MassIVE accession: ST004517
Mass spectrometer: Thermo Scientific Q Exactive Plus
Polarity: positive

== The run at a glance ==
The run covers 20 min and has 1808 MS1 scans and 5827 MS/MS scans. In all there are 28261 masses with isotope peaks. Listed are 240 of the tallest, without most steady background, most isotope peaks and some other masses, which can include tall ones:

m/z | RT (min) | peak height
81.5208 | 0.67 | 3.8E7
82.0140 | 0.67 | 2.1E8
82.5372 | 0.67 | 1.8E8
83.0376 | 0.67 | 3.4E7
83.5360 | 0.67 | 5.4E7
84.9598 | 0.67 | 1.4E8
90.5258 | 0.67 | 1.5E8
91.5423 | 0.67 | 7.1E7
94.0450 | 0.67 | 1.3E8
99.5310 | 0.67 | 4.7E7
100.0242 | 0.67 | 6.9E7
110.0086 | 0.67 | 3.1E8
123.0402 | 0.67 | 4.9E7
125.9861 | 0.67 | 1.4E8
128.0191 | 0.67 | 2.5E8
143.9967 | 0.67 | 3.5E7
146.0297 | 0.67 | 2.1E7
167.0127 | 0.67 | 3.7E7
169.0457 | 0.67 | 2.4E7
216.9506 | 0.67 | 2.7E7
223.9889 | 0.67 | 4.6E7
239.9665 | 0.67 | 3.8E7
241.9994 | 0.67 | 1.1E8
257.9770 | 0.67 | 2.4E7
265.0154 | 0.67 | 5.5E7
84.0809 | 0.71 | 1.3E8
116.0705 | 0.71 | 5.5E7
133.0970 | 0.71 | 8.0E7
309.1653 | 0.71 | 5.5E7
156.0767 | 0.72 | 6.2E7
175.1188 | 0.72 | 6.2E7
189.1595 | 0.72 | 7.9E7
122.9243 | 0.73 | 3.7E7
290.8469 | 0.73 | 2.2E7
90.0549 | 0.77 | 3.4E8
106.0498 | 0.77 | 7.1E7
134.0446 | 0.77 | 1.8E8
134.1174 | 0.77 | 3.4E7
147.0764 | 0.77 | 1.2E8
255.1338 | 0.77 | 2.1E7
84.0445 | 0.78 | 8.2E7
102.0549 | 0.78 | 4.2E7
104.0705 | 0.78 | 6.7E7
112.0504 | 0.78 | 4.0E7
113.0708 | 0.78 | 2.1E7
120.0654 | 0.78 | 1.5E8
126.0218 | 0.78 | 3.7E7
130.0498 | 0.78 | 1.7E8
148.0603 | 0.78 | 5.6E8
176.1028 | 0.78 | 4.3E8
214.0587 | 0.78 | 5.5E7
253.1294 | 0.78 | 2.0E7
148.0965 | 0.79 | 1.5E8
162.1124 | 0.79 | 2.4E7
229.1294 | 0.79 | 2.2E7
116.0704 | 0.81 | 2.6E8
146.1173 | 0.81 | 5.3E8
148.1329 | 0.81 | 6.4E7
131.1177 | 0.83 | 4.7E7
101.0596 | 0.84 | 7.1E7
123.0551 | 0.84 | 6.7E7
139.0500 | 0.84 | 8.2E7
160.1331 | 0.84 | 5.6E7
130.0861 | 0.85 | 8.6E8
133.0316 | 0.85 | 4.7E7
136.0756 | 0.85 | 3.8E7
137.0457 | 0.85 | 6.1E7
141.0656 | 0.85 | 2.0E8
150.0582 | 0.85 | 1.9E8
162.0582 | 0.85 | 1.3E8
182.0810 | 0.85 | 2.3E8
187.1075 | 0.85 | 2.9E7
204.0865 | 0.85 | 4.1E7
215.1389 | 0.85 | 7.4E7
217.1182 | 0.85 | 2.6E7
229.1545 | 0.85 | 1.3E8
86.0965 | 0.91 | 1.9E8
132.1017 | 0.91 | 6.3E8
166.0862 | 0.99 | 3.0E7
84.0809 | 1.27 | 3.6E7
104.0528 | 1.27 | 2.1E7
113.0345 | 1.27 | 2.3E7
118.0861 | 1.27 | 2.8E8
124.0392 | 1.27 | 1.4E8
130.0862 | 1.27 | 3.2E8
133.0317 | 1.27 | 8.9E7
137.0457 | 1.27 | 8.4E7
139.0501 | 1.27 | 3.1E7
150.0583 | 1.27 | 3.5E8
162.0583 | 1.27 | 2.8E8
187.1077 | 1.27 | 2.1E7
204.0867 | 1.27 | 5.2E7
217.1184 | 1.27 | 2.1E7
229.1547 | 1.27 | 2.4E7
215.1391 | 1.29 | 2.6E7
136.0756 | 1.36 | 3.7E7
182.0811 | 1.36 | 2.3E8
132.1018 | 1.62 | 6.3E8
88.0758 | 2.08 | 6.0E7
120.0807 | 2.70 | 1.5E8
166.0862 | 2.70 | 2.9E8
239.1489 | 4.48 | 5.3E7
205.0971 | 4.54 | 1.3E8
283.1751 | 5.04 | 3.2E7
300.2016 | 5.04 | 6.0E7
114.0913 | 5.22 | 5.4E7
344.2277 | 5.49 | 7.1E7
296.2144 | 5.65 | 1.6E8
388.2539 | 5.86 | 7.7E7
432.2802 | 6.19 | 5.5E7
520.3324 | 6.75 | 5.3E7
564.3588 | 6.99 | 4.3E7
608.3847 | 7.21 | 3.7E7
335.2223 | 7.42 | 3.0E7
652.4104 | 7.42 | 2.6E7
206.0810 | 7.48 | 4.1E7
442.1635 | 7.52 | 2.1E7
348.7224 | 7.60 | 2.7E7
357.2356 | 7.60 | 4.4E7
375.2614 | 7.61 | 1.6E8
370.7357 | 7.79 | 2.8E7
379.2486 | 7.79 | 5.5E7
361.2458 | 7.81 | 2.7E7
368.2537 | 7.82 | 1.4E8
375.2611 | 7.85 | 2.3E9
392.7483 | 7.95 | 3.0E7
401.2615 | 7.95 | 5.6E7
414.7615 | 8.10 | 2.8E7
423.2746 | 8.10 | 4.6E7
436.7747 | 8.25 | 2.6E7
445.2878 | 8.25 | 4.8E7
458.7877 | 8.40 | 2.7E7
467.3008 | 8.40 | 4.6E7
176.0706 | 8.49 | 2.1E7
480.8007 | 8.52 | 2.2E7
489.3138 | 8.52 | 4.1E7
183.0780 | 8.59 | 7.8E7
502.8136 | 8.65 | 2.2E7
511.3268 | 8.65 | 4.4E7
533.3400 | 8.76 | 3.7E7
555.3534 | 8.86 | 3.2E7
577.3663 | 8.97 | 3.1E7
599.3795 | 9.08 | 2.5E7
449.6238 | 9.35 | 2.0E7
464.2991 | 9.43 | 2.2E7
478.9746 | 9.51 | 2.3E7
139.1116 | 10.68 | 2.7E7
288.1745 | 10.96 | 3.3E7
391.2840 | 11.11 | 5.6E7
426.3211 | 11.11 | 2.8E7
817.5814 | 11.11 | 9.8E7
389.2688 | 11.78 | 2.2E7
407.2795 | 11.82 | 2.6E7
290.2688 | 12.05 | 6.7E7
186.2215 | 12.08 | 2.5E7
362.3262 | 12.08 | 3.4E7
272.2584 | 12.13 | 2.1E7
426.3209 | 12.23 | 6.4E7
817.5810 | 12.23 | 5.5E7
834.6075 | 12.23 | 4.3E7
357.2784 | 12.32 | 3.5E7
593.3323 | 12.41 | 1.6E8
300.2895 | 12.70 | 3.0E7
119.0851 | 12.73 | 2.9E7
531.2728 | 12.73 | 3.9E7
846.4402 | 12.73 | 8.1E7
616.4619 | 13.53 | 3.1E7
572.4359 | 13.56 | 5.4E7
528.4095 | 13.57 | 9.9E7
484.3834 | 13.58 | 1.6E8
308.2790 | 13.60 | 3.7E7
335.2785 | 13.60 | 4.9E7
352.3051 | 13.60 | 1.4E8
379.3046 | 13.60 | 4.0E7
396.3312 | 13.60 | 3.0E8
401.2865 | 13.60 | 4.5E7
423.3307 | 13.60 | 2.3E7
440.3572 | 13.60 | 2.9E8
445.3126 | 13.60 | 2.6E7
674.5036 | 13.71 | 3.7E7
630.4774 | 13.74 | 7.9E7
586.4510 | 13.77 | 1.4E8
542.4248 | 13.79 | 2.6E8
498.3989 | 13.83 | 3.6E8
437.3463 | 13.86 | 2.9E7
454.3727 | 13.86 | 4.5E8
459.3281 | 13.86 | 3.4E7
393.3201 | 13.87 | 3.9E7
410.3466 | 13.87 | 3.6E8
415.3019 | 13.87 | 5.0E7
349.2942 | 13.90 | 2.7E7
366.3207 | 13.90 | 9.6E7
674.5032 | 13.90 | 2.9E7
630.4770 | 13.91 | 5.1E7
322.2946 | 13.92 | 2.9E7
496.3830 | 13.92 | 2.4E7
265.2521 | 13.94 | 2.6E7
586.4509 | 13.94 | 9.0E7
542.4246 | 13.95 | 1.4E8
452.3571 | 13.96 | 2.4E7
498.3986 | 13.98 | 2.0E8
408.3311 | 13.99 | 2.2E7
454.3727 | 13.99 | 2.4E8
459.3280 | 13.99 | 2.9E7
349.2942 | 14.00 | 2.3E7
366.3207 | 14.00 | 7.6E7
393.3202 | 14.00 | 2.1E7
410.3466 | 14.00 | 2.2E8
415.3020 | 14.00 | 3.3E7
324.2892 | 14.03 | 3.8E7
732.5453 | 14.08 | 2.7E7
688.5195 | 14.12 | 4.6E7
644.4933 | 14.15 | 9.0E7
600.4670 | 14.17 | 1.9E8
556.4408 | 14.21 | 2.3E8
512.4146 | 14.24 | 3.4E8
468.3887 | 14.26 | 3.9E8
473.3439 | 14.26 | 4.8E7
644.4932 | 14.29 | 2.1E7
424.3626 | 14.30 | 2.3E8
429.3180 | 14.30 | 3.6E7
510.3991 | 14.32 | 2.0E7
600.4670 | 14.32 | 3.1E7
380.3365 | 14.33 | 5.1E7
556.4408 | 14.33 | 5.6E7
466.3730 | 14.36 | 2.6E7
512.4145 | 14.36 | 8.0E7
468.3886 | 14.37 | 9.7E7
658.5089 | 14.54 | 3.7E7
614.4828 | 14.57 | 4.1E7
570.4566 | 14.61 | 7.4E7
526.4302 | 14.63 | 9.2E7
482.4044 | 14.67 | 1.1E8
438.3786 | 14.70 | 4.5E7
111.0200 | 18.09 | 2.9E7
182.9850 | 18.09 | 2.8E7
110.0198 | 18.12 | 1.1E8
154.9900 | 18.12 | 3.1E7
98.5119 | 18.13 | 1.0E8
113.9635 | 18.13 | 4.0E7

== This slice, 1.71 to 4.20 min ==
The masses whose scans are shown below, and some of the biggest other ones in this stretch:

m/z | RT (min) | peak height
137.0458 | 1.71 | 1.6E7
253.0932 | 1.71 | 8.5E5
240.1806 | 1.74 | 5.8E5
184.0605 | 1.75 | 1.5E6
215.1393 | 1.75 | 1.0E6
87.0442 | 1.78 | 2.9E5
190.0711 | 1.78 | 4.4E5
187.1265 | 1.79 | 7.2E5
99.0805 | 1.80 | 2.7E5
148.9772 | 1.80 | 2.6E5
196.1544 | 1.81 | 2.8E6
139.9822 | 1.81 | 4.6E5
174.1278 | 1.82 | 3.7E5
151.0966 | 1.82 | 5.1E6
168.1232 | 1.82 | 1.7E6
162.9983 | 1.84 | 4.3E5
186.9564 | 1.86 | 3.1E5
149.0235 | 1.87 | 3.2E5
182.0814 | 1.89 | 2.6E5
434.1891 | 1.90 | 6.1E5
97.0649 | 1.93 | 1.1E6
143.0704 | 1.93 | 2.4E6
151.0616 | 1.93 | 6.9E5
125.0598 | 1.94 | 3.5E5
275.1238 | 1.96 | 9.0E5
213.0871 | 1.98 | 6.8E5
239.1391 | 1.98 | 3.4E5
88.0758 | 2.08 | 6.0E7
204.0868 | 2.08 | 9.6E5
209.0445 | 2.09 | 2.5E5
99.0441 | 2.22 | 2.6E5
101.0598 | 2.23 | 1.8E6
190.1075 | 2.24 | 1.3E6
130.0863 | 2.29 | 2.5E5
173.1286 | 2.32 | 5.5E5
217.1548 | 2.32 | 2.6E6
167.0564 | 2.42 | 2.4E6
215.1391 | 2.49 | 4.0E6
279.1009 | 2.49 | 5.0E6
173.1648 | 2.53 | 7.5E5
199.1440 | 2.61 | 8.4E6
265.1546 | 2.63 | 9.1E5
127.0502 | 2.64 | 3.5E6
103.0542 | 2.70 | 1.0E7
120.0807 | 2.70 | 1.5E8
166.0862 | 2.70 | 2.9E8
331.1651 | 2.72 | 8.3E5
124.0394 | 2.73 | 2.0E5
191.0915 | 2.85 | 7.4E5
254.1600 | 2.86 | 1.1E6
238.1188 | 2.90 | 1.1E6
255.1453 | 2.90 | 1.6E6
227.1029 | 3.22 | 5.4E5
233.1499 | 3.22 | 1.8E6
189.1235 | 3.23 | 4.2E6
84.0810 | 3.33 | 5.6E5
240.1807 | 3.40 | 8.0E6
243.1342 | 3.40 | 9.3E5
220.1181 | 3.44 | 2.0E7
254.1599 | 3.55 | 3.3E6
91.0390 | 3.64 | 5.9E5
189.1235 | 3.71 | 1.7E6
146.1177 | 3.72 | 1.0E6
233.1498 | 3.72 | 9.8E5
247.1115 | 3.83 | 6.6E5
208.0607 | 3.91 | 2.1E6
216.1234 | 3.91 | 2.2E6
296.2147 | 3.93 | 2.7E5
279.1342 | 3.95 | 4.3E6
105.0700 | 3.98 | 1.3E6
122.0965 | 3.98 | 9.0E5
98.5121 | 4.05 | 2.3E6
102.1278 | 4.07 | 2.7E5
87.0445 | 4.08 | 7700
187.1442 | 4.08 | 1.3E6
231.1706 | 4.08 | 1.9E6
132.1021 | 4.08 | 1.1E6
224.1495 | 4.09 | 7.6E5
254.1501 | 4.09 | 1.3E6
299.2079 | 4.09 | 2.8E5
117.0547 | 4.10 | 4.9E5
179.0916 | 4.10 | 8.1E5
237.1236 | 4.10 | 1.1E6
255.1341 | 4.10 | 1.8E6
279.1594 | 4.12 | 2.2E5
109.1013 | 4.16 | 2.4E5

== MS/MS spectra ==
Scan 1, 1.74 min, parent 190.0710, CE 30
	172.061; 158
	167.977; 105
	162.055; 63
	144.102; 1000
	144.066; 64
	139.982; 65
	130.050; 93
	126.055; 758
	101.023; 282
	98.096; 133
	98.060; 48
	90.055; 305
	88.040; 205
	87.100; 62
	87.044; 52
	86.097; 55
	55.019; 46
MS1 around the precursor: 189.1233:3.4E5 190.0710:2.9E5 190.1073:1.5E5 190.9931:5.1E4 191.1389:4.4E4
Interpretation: The ion is C7H12NO5+. Confidence 1.00. Likely class: Carboxylic acids and derivatives.
Assigned peaks:
- 55.019: C3H3O+
- 87.044: C4H7O2+
- 88.040: C3H6NO2+
- 90.055: C3H8NO2+
- 98.060: C5H8NO+
- 101.023: C4H5O3+
- 126.055: C6H8NO2+
- 130.050: C5H8NO3+
- 144.066: C6H10NO3+
- 172.061: C7H10NO4+

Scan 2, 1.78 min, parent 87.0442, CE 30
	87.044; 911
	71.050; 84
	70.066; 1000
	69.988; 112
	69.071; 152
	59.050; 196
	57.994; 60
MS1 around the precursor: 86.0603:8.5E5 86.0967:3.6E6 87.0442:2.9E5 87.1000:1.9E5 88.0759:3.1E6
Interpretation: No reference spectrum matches. Formula: undetermined. Small ions: 59.050 C3H7O+. The spectrum may be mixed.

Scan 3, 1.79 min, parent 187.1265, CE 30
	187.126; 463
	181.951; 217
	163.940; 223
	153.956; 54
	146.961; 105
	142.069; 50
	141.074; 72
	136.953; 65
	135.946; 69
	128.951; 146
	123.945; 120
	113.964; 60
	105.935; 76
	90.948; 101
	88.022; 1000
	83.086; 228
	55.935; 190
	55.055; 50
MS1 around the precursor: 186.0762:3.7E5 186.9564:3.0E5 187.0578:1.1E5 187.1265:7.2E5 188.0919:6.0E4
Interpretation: Best ion formula, uncertain: C9H19N2S+. The call may need more than this one scan. Confidence 0.80.
Assigned peaks:
- 55.055: C4H7+
- 83.086: C6H11+
- 88.022: C3H6NS+
- 142.069: C7H12NS+
- 187.126: C9H19N2S+ precursor
Ranked candidates for C9H18N2S [M+H]+:
- 41% 3-cyclohexyl-1,1-dimethylthiourea, CN(C)C(=S)NC1CCCCC1
- 59% other

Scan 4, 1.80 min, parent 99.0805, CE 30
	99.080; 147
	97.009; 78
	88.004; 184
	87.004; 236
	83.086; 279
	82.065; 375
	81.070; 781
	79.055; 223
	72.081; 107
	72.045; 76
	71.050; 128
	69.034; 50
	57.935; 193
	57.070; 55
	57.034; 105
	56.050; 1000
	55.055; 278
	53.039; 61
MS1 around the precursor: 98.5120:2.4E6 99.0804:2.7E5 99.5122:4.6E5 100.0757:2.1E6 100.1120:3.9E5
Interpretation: Likely formula C6H10O ([M+H]+, ion C6H11O+). The spectrum may be mixed.

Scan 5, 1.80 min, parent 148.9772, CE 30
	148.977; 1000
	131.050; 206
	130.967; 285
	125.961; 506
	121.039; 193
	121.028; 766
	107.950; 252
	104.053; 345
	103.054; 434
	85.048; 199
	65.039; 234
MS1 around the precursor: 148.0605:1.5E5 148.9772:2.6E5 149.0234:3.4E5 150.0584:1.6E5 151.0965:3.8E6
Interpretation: Likely inorganic or metal-containing ion. Confidence 0.80. The spectrum may be mixed.

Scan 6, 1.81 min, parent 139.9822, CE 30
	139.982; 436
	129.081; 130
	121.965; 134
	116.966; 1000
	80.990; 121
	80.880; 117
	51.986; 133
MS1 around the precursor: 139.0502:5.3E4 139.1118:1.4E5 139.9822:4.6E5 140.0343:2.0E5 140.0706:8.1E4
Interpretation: Likely inorganic or metal-containing ion. Confidence 0.65.

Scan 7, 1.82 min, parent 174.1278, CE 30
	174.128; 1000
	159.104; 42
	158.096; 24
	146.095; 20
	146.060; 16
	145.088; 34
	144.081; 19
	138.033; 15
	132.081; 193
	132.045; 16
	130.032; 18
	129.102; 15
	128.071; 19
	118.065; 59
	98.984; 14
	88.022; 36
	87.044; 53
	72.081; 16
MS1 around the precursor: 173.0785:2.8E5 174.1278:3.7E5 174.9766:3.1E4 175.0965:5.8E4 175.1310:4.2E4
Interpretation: [M+H]+ of C12H15N; best candidate, uncertain: 2,2,4-Trimethyl-1,2-dihydroquinoline, CC1=CC(C)(C)Nc2ccccc21. Confidence 0.64. Likely class: Quinolines and derivatives.
Assigned peaks:
- 72.081: C4H10N+
- 118.065: C8H8N+
- 132.081: C9H10N+
- 144.081: C10H10N+
- 145.088: C10H11N+•
- 146.095: C10H12N+
- 158.096: C11H12N+
- 159.104: C11H13N+•
- 174.128: C12H16N+ precursor
Ranked candidates for C12H15N [M+H]+:
- 64% 2,2,4-Trimethyl-1,2-dihydroquinoline, CC1=CC(C)(C)Nc2ccccc21
- 36% other

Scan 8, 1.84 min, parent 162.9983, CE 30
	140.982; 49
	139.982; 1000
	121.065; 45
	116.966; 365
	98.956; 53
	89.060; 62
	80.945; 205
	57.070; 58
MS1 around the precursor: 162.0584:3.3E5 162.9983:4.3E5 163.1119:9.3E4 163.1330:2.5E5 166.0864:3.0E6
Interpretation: Likely inorganic or metal-containing ion. Confidence 0.80. The spectrum may be mixed.

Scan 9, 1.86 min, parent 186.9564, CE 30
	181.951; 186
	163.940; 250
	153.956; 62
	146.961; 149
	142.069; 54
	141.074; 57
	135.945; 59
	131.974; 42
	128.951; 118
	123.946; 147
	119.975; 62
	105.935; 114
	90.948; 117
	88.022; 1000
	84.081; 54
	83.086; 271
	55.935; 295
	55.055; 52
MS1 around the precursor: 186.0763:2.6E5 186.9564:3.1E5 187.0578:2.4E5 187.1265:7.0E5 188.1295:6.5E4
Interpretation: Likely inorganic or metal-containing ion. Confidence 0.80. The spectrum may be mixed.

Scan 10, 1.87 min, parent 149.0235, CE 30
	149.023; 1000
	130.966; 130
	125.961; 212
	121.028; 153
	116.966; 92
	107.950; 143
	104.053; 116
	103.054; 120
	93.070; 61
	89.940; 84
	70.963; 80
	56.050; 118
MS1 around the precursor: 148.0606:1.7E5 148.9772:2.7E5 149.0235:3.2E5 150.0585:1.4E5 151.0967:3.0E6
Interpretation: Best ion formula, uncertain: C8H5O3+. A better scan would help confirm this. The spectrum may be mixed.

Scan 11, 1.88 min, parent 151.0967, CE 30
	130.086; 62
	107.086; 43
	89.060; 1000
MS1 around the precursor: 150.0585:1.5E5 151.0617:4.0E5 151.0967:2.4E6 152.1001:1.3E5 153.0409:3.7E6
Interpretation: Likely formula C6H14O4 ([M+H]+, ion C6H15O4+). Confidence 0.77.
Assigned peaks:
- 89.060: C4H9O2+
Ranked candidates for C6H14O4 [M+H]+:
- 41% Triethylene glycol, OCCOCCOCCO
- 59% other

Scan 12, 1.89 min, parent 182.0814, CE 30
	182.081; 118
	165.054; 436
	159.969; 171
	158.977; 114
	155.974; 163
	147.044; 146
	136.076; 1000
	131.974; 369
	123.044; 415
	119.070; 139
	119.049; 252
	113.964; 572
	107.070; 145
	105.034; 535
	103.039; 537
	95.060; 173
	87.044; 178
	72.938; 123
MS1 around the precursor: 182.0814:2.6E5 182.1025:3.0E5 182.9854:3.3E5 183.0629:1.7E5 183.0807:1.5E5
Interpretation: [M+H]+ of C9H11NO3; probably Tyrosine, NC(Cc1ccc(O)cc1)C(=O)O or a near isomer. Confidence 0.73. The spectrum may be mixed.
Assigned peaks:
- 87.044: C4H7O2+
- 103.039: C4H7O3+
- 105.034: C7H5O+
- 119.049: C8H7O+
- 123.044: C7H7O2+
- 136.076: C8H10NO+
- 147.044: C9H7O2+
- 165.054: C9H9O3+
- 182.081: C9H12NO3+ precursor
Ranked candidates for C9H11NO3 [M+H]+:
- 46% Tyrosine, NC(Cc1ccc(O)cc1)C(=O)O
- 54% other

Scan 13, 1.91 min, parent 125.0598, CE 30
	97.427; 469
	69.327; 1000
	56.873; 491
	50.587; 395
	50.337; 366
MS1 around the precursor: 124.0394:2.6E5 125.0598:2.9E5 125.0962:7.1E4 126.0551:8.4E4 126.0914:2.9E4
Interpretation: Best ion formula, uncertain: C7H9O2+. This ion alone may not settle the call. Some main peaks are unassigned, so the spectrum may be mixed.

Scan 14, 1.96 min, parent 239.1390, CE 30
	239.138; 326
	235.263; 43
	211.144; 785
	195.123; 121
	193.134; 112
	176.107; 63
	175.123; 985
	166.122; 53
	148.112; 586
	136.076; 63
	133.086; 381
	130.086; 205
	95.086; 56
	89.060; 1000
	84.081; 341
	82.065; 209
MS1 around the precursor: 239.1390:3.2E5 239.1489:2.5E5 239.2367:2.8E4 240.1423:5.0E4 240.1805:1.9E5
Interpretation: Best ion formula, uncertain: C12H19N2O3+. Confidence 0.82. Likely class: Carboxylic acids and derivatives.
Assigned peaks:
- 82.065: C5H8N+
- 84.081: C5H10N+
- 95.086: C7H11+
- 130.086: C6H12NO2+
- 136.076: C8H10NO+
- 148.112: C10H14N+
- 166.122: C10H16NO+
- 175.123: C11H15N2+
- 176.107: C11H14NO+
- 193.134: C11H17N2O+
- 211.144: C11H19N2O2+
- 239.138: C12H19N2O3+ precursor
Ranked candidates for C12H18N2O3 [M+H]+:
- 19% 2-amino-6-(2-formyl-5-methylpyrrol-1-yl)hexanoic acid, Cc1ccc(C=O)n1CCCCC(N)C(=O)O (in silico)
- 81% other

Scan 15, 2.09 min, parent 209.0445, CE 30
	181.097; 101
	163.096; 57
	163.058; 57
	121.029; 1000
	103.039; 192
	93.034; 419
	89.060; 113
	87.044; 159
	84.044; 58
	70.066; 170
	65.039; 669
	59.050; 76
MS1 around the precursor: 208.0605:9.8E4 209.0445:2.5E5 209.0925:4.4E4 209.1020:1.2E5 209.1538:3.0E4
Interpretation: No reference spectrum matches. Formula: undetermined. Small ions: 103.039 C4H7O3+, 93.034 C6H5O+, 87.044 C4H7O2+, 65.039 C5H5+, 59.050 C3H7O+. The spectrum may be mixed.

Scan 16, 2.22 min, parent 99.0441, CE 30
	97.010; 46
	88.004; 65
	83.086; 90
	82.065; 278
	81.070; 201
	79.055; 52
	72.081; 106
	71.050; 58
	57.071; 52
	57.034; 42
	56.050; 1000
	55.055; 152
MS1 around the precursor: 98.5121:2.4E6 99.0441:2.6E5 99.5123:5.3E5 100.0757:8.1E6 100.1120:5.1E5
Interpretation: Best ion formula, uncertain: C5H7O2+. May be an in-source fragment. Some main peaks are unassigned, so the spectrum may be mixed. The spectrum may be mixed.

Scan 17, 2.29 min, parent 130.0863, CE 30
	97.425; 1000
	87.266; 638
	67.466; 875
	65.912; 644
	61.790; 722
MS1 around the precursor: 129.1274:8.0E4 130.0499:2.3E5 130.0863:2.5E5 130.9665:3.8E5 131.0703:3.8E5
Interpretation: Best ion formula, uncertain: C6H12NO2+. This ion alone may not settle the call. Some main peaks are unassigned, so the spectrum may be mixed. The spectrum may be mixed.

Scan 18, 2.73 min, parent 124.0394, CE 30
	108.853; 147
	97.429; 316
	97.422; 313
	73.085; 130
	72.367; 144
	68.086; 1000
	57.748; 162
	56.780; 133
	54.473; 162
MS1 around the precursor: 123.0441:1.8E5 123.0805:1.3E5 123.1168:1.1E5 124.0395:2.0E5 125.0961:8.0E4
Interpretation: Best ion formula, uncertain: C6H6NO2+. Some main peaks are unassigned, so the spectrum may be mixed.

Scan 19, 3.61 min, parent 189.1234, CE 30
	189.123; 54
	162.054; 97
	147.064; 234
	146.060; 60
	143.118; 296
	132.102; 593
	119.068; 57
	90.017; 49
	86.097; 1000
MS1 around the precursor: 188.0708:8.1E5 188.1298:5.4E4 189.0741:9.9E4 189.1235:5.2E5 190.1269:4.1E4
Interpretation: Tentatively Gly-Ile, CCC(C)C(NC(=O)CN)C(=O)O or a related isomer (C8H16N2O3, [M+H]+). Confidence 0.57. Likely class: Carboxylic acids and derivatives.
Assigned peaks:
- 86.097: C5H12N+
- 132.102: C6H14NO2+
- 143.118: C7H15N2O+
- 189.123: C8H17N2O3+ precursor

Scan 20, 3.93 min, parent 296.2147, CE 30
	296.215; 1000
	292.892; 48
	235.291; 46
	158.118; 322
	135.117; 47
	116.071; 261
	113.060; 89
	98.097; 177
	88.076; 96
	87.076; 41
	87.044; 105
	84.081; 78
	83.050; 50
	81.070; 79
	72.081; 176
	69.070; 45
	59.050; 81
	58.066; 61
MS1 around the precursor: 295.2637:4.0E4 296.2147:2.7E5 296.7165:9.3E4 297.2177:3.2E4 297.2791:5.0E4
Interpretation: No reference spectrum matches. Formula: undetermined. Small ions: 135.117 C10H15+, 98.097 C6H12N+, 88.076 C4H10NO+, 87.044 C4H7O2+, 84.081 C5H10N+, 81.070 C6H9+, 72.081 C4H10N+, 69.070 C5H9+, 58.066 C3H8N+. Often a marker: 84.081 (lysine or pipecolate immonium); isomers are possible.

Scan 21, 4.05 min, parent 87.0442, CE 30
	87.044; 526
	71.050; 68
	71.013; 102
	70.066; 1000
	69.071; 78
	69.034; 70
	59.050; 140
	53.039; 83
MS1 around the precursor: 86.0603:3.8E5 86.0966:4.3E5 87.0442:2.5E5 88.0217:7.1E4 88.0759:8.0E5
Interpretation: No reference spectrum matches. Formula: undetermined. Precursor loses CO to 59.050. Small ions: 69.034 C4H5O+, 59.050 C3H7O+, 53.039 C4H5+.

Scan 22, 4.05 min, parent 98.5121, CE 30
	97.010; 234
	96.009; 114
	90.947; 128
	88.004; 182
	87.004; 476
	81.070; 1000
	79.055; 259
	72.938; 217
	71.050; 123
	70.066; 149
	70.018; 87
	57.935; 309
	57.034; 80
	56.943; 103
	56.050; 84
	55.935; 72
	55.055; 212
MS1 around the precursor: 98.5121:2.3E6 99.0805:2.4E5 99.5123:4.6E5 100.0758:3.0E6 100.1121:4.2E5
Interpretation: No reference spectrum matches. Formula: undetermined.

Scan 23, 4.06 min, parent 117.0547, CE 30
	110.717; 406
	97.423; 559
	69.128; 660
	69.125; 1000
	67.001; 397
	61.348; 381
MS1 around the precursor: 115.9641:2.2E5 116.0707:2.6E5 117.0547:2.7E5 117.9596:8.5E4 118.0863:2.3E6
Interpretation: Best ion formula, uncertain: C5H9O3+. A better scan would help confirm this. Some main peaks are unassigned, so the spectrum may be mixed.

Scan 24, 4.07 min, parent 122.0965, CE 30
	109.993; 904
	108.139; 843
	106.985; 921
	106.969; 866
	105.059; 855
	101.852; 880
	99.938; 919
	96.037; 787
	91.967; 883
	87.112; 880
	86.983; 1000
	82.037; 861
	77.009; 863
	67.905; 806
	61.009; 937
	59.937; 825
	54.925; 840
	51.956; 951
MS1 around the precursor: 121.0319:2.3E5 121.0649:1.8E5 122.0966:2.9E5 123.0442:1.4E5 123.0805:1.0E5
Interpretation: Best ion formula, uncertain: C8H12N+. May be an in-source fragment. Some main peaks are unassigned, so the spectrum may be mixed.

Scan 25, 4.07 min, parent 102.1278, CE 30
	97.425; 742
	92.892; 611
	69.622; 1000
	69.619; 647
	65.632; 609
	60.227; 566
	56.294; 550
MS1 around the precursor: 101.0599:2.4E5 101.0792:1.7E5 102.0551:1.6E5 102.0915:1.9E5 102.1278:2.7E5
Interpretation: Best ion formula, uncertain: C6H16N+. A better scan would help confirm this. Some main peaks are unassigned, so the spectrum may be mixed. The spectrum may be mixed.

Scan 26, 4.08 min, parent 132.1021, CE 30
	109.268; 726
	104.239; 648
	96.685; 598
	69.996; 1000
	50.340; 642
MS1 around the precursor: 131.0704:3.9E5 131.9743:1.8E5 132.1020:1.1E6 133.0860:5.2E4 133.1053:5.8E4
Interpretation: Best ion formula, uncertain: C6H14NO2+. A better scan would help confirm this. Some main peaks are unassigned, so the spectrum may be mixed.

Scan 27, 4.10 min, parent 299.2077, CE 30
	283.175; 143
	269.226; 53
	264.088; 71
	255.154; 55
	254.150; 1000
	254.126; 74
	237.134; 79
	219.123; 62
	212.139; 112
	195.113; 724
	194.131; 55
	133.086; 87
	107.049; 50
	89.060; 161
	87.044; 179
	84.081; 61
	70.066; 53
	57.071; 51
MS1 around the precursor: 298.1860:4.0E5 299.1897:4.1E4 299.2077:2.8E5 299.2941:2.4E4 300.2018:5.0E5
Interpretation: Best ion formula, uncertain: C14H27N4O3+. Confidence 0.70.
Assigned peaks:
- 57.071: C4H9+
- 70.066: C4H8N+
- 84.081: C5H10N+
- 87.044: C4H7O2+
- 107.049: C7H7O+
- 195.113: C10H15N2O2+
- 212.139: C10H18N3O2+
- 237.134: C11H17N4O2+
- 254.150: C12H20N3O3+
- 283.175: C13H23N4O3+

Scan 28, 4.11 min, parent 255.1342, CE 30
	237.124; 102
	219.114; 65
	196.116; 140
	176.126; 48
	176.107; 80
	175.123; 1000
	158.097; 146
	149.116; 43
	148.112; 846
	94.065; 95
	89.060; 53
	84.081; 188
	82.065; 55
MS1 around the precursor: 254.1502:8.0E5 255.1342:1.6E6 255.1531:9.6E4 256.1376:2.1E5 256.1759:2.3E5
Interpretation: [M+H]+ of C12H18N2O4; best candidate, uncertain: pyrraline, NC(CCCCn1c(C=O)ccc1CO)C(=O)O. Confidence 0.54. Likely class: Carboxylic acids and derivatives.
Assigned peaks:
- 82.065: C5H8N+
- 84.081: C5H10N+
- 89.060: C4H9O2+
- 94.065: C6H8N+
- 148.112: C10H14N+
- 158.097: C11H12N+
- 175.123: C11H15N2+
- 176.107: C11H14NO+
- 219.114: C12H15N2O2+
- 237.124: C12H17N2O3+
Ranked candidates for C12H18N2O4 [M+H]+:
- 54% pyrraline, NC(CCCCn1c(C=O)ccc1CO)C(=O)O
- 46% other

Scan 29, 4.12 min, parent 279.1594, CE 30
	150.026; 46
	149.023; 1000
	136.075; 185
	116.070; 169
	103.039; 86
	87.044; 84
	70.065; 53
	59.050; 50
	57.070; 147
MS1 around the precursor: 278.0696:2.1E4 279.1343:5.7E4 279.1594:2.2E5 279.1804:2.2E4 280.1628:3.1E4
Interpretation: Likely formula C16H22O4 ([M+H]+, ion C16H23O4+). Confidence 0.82. Likely class: Benzene and substituted derivatives.
Assigned peaks:
- 57.070: C4H9+
- 59.050: C3H7O+
- 87.044: C4H7O2+
- 103.039: C4H7O3+
- 149.023: C8H5O3+
Ranked candidates for C16H22O4 [M+H]+:
- 23% Diisobutyl phthalate, CC(C)COC(=O)c1ccccc1C(=O)OCC(C)C
- 6% Dibutyl phthalate, CCCCOC(=O)c1ccccc1C(=O)OCCCC
- 4% Octyl hydrogen phthalate, CCCCCCCCOC(=O)c1ccccc1C(=O)O
- 67% other

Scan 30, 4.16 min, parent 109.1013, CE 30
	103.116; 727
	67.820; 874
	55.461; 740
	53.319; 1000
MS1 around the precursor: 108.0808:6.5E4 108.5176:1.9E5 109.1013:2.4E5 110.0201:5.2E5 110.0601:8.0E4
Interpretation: The ion is C8H13+. May be an in-source fragment. Some main peaks are unassigned, so the spectrum may be mixed. The spectrum may be mixed.

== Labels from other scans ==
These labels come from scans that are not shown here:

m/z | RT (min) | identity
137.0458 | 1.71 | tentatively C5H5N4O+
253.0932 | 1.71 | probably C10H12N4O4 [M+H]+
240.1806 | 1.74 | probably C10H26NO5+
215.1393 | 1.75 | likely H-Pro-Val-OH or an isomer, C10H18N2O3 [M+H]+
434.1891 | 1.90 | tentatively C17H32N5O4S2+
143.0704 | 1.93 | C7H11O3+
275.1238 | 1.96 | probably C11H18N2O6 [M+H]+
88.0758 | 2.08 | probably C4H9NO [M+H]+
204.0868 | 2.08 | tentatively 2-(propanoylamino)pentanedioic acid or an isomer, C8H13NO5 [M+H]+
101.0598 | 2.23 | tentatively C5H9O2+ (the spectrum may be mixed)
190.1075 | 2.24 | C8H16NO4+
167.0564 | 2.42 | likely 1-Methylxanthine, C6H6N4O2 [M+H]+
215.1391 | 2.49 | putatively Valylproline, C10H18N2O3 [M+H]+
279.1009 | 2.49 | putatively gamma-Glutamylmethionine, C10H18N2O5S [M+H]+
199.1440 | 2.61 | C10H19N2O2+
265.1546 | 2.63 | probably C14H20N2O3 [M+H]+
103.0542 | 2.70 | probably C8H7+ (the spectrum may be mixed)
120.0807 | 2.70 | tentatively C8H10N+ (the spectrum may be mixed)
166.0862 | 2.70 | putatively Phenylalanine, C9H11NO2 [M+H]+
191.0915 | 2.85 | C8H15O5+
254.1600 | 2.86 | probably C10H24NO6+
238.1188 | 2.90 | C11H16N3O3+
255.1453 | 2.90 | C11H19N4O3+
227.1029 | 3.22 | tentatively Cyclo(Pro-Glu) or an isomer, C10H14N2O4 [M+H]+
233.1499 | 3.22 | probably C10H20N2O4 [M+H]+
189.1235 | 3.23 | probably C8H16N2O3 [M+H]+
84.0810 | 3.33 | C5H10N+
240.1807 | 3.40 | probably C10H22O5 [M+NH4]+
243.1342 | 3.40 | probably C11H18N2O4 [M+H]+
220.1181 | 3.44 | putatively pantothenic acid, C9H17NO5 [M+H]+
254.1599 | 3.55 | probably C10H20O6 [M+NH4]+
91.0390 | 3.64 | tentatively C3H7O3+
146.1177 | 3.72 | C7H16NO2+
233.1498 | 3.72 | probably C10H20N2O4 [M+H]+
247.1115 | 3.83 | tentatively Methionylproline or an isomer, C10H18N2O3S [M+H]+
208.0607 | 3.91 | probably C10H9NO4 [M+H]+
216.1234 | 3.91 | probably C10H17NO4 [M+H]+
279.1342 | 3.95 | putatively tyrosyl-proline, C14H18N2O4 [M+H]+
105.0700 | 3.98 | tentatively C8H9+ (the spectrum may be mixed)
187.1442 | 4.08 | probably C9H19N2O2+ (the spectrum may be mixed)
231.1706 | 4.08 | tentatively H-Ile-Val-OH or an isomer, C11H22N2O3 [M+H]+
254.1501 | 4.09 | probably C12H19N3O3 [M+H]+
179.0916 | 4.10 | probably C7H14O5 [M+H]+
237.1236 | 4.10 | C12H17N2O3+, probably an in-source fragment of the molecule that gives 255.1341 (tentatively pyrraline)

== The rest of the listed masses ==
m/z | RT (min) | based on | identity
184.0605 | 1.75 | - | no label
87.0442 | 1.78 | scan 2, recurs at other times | no label (perhaps background, or a peak's tail)
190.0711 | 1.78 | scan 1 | C7H12NO5+
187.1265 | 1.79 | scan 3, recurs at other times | tentatively C9H19N2S+ (perhaps background, or a peak's tail)
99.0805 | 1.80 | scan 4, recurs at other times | probably C6H10O [M+H]+ (the spectrum may be mixed) (perhaps background, or a peak's tail)
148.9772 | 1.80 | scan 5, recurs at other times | probably an inorganic or metal-containing ion (perhaps background, or a peak's tail)
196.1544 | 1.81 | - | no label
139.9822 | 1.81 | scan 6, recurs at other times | probably an inorganic or metal-containing ion (perhaps background, or a peak's tail)
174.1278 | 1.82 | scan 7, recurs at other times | tentatively 2,2,4-Trimethyl-1,2-dihydroquinoline, C12H15N [M+H]+, usually a lab contaminant (perhaps background, or a peak's tail)
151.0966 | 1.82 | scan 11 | probably C6H14O4 [M+H]+
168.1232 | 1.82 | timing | probably [M+NH4]+ of the molecule that gives 151.0966 (C6H14O4)
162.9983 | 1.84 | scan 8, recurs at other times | probably an inorganic or metal-containing ion (perhaps background, or a peak's tail)
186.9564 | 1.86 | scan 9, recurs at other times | probably an inorganic or metal-containing ion (perhaps background, or a peak's tail)
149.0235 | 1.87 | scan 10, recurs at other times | tentatively C8H5O3+ (the spectrum may be mixed) (perhaps background, or a peak's tail)
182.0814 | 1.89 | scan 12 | likely Tyrosine or an isomer, C9H11NO3 [M+H]+ (the spectrum may be mixed)
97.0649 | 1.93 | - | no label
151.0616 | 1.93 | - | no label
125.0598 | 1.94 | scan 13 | tentatively C7H9O2+ (the spectrum may be mixed)
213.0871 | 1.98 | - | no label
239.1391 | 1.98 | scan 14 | tentatively C12H19N2O3+
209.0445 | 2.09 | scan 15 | no label
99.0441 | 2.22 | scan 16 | tentatively C5H7O2+ (the spectrum may be mixed)
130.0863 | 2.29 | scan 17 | tentatively C6H12NO2+ (the spectrum may be mixed)
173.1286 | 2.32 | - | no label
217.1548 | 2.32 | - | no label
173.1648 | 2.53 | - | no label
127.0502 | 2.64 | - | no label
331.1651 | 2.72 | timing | probably [2M+H]+ of the molecule that gives 166.0862 (putatively Phenylalanine)
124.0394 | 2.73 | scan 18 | tentatively C6H6NO2+ (the spectrum may be mixed)
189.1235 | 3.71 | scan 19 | tentatively Gly-Ile or an isomer, C8H16N2O3 [M+H]+
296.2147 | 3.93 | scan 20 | no label
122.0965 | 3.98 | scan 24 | tentatively C8H12N+ (the spectrum may be mixed)
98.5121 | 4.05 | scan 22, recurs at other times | no label (perhaps background, or a peak's tail)
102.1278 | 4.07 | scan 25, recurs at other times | tentatively C6H16N+ (the spectrum may be mixed) (perhaps background, or a peak's tail)
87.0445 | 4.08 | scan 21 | no label
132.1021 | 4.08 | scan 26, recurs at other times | tentatively C6H14NO2+ (the spectrum may be mixed) (perhaps background, or a peak's tail)
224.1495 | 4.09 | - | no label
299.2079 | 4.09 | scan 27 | tentatively C14H27N4O3+
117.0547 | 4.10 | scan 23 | tentatively C5H9O3+ (the spectrum may be mixed)
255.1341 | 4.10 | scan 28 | tentatively pyrraline, C12H18N2O4 [M+H]+
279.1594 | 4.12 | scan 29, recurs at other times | probably C16H22O4 [M+H]+ (perhaps background, or a peak's tail)
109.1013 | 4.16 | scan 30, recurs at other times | probably C8H13+ (the spectrum may be mixed) (perhaps background, or a peak's tail)

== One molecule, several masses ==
- At 1.82 min, 2 masses probably come from one molecule, C6H14O4: 151.0966 [M+H]+ and 168.1232 [M+NH4]+.
- At 2.70 min, 2 masses probably come from one molecule, putatively Phenylalanine (C9H11NO2): 166.0862 [M+H]+ and 331.1651 [2M+H]+.
- At 4.10 min, 2 masses probably come from one molecule, tentatively pyrraline (C12H18N2O4): 255.1341 [M+H]+ and 237.1236 fragment.